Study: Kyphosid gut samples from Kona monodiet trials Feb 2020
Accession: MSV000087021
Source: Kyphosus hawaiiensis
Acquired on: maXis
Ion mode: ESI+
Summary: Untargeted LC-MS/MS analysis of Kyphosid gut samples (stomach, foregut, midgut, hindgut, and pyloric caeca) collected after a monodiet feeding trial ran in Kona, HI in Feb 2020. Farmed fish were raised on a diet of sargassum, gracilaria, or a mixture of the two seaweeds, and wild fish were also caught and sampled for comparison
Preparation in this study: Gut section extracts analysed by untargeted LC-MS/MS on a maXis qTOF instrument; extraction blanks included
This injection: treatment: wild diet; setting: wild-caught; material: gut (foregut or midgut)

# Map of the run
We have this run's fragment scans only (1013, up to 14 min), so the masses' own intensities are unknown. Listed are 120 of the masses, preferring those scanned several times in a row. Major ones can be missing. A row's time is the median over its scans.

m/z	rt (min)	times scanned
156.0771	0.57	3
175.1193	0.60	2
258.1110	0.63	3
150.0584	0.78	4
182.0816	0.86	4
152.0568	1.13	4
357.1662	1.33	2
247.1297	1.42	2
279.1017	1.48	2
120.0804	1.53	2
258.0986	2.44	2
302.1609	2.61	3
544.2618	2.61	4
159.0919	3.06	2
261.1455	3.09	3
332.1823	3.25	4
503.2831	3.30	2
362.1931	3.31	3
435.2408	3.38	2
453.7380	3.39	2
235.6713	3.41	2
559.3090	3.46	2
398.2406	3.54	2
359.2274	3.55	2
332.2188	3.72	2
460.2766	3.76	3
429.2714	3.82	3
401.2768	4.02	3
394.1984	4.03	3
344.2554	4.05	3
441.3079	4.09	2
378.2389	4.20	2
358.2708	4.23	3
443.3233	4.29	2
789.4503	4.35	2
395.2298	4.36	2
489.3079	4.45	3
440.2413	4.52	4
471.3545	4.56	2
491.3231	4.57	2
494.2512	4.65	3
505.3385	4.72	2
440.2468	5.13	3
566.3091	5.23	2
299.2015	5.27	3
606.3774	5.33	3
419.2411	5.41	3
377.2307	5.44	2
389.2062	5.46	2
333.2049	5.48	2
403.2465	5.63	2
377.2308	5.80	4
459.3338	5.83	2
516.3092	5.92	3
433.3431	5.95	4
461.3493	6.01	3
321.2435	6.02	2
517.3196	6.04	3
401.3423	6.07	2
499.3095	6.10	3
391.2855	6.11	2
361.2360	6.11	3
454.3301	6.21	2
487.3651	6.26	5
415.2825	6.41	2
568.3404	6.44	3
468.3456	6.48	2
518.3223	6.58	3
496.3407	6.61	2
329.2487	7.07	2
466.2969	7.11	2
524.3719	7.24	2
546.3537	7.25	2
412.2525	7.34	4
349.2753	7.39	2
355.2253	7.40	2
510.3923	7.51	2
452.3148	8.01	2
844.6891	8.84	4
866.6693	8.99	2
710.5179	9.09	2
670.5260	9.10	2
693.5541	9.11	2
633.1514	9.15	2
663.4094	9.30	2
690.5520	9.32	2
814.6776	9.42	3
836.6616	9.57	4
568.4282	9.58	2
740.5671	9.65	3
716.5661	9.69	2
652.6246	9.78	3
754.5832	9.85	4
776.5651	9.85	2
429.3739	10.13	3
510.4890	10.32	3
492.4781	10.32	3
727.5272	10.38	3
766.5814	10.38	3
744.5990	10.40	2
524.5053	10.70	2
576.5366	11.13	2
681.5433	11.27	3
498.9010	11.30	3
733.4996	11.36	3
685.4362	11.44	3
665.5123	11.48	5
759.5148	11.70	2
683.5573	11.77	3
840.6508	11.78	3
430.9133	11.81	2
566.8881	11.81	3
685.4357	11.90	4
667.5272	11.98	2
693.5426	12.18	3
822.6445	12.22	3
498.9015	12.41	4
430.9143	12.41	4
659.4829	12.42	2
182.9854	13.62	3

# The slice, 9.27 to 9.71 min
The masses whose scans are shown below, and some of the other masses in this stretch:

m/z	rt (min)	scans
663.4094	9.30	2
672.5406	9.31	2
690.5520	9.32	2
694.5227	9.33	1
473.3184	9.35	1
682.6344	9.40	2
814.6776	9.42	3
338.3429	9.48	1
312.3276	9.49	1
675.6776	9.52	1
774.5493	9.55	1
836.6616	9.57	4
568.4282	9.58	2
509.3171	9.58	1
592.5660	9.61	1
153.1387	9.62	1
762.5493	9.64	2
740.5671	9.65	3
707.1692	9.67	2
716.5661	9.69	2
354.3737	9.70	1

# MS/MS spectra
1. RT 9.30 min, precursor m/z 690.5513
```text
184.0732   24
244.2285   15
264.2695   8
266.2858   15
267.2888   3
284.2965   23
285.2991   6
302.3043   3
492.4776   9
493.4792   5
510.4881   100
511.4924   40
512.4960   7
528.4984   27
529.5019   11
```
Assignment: Tentatively the lipid HexCer 32:0;O3 (C38H75NO9, [M+H]+).
Peak assignments: m/z 492.4776 C32H62NO2+; m/z 510.4881 C32H64NO3+; m/z 528.4984 C32H66NO4+

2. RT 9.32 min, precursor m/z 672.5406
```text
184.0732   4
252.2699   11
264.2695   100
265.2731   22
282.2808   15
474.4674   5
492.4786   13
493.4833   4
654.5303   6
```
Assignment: HexCer 18:1;O2/14:0, C38H73NO8, [M+H]+; hexosylceramide by its class-specific fragments.
Peak assignments: m/z 474.4674 C32H60NO+; m/z 492.4786 C32H62NO2+; m/z 654.5303 C38H72NO7+ (H2O lost)

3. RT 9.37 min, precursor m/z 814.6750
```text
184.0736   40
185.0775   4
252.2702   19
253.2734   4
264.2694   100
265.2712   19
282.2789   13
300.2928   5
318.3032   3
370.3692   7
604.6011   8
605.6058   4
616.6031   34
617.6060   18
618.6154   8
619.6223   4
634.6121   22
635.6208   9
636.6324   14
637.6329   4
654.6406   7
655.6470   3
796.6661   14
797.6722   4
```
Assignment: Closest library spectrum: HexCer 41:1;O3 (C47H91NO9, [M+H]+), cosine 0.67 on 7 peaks; too weak to name it. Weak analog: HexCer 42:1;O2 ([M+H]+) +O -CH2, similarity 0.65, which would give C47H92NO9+.

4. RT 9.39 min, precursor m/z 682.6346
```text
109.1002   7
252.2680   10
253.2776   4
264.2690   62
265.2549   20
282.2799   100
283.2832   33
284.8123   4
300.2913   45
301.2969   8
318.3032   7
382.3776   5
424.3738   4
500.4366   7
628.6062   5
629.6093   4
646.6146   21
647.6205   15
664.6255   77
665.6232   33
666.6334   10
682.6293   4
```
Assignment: Tentatively the lipid Cer 42:1;O4 (C42H83NO5, [M+H]+).
Peak assignments: m/z 109.1002 C8H13+; m/z 252.2680 C17H34N+; m/z 264.2690 C18H34N+; m/z 282.2799 C18H36NO+; m/z 646.6146 C42H80NO3+ (2 H2O lost); m/z 664.6255 C42H82NO4+ (H2O lost); m/z 682.6293 C42H84NO5+ (precursor)

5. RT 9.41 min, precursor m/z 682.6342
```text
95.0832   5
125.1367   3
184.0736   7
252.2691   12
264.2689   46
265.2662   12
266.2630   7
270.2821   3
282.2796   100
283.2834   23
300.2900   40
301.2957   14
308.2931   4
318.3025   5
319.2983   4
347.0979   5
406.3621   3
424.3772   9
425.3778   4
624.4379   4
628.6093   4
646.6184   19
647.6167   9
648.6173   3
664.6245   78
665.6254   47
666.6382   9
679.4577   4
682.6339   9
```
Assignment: Tentatively the lipid Cer 42:1;O4 (C42H83NO5, [M+H]+).
Peak assignments: m/z 252.2691 C17H34N+; m/z 264.2689 C18H34N+; m/z 282.2796 C18H36NO+; m/z 300.2900 C18H38NO2+; m/z 319.2983 C22H39O+; m/z 424.3772 C26H50NO3+; m/z 664.6245 C42H82NO4+ (H2O lost); m/z 682.6339 C42H84NO5+ (precursor)

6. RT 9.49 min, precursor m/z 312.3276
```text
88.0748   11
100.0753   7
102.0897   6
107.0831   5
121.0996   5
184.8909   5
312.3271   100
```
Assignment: The ion is C20H42NO+. This scan alone may not settle the call.

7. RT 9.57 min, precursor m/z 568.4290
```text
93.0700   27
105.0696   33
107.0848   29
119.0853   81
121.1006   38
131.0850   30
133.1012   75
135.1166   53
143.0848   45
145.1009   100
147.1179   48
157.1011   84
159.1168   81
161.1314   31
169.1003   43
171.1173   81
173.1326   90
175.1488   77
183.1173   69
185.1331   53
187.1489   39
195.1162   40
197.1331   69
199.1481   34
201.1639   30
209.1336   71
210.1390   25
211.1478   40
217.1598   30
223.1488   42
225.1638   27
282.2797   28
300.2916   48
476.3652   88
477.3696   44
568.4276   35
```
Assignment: Low-mass fragments fit 173.1326 C13H17+, 171.1173 C13H15+, 169.1003 C13H13+, 159.1168 C12H15+, 157.1011 C12H13+, 145.1009 C11H13+, 143.0848 C11H11+, 135.1166 C10H15+, 133.1012 C10H13+, 131.0850 C10H11+, 121.1006 C9H13+, 119.0853 C9H11+, 107.0848 C8H11+, 105.0696 C8H9+, 93.0700 C7H9+.

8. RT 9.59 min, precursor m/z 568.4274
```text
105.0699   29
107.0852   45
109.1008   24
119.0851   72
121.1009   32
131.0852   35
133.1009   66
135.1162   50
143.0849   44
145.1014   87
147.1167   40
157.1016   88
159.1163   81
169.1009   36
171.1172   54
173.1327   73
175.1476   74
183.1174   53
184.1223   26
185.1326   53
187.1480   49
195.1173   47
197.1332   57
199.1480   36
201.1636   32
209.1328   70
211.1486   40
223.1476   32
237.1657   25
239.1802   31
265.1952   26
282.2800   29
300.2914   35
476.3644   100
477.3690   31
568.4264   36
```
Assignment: Ranked ion formulas (unconfirmed): C38H54N3O+ 0.36. Low-mass fragments fit 173.1327 C13H17+, 171.1172 C13H15+, 169.1009 C13H13+, 159.1163 C12H15+, 157.1016 C12H13+, 147.1167 C11H15+, 145.1014 C11H13+, 143.0849 C11H11+, 135.1162 C10H15+, 133.1009 C10H13+, 131.0852 C10H11+, 121.1009 C9H13+, 119.0851 C9H11+, 109.1008 C8H13+, 107.0852 C8H11+, 105.0699 C8H9+.

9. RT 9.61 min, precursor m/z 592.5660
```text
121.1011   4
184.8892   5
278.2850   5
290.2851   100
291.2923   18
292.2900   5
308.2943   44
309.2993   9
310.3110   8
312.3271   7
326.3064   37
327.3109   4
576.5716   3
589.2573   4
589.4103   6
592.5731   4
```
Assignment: Tentatively the lipid Cer 38:2;O2 (C38H73NO3, [M+H]+).
Peak assignments: m/z 121.1011 C9H13+; m/z 278.2850 C19H36N+; m/z 290.2851 C20H36N+; m/z 308.2943 C20H38NO+; m/z 310.3110 C20H40NO+; m/z 312.3271 C20H42NO+; m/z 326.3064 C20H40NO2+

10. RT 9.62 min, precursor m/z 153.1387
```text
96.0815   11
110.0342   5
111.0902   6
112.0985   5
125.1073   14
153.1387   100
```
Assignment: The ion is C9H17N2+. Class: Azepanes. This scan alone may not settle the call.
Peak assignments: m/z 96.0815 C6H10N+ (C3H7N lost); m/z 125.1073 C7H13N2+ (C2H4 lost); m/z 153.1387 C9H17N2+ (precursor)

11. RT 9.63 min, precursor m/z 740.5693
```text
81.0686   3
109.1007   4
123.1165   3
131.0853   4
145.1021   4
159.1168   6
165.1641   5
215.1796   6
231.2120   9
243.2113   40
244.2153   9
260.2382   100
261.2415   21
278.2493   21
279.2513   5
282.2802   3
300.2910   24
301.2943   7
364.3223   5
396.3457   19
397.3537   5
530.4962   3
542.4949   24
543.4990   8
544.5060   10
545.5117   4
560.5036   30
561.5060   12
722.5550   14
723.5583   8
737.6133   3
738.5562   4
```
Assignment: The ion is C42H78NO9+.

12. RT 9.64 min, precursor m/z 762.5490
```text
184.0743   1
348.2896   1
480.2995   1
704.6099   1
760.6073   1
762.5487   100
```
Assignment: Level 3: PC O-36:7 | C44H76NO7P | [M+H]+. Sum composition; the individual chains are not resolved.
Peak assignments: m/z 348.2896 C22H38NO2+; m/z 480.2995 C27H45O5P+•; m/z 762.5487 C44H77NO7P+ (precursor)

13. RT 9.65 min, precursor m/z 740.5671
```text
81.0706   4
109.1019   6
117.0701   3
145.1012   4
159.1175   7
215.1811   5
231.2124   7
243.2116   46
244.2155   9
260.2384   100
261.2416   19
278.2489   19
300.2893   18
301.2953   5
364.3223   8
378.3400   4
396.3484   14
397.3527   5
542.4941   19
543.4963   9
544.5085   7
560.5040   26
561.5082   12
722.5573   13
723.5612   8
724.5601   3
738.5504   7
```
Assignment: The ion is C42H78NO9+.

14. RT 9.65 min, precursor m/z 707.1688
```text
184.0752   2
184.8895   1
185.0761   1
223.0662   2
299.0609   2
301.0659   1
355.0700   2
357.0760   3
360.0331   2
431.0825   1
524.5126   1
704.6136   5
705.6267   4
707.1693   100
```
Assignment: Reads as siloxane background ion. This scan alone may not settle the call.

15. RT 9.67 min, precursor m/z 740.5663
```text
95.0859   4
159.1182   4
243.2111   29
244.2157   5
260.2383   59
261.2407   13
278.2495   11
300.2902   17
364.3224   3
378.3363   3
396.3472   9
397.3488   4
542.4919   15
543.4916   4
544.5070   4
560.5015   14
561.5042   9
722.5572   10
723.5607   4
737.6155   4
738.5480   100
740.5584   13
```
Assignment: The ion is C42H78NO9+.

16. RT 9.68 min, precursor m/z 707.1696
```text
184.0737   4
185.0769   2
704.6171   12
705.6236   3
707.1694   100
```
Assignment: Reads as siloxane background ion. This scan alone may not settle the call.

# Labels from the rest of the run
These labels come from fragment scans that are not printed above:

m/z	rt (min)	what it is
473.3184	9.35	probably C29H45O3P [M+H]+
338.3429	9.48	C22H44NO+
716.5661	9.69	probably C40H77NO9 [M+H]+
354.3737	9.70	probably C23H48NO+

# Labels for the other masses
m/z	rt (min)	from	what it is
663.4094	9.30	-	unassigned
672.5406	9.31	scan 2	HexCer 18:1;O2/14:0, C38H73NO8 [M+H]+
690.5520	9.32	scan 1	tentatively HexCer 32:0;O3, C38H75NO9 [M+H]+
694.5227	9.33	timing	probably [M+Na]+ of the molecule that gives 672.5406 (HexCer 18:1;O2/14:0)
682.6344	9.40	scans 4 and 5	tentatively Cer 42:1;O4, C42H83NO5 [M+H]+
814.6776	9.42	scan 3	unassigned
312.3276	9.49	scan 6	probably C20H42NO+
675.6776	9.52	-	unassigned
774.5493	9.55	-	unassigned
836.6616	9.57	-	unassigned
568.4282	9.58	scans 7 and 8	unassigned
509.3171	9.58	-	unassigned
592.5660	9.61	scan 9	tentatively Cer 38:2;O2, C38H73NO3 [M+H]+
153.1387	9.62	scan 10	probably C9H17N2+
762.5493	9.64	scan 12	PC O-36:7, C44H76NO7P [M+H]+
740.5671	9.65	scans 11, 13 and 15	probably C42H78NO9+
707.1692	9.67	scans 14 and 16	probably a siloxane background ion

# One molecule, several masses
- At 9.31 min, 2 masses probably come from one molecule, HexCer 18:1;O2/14:0 (C38H73NO8): 672.5406 [M+H]+ and 694.5227 [M+Na]+.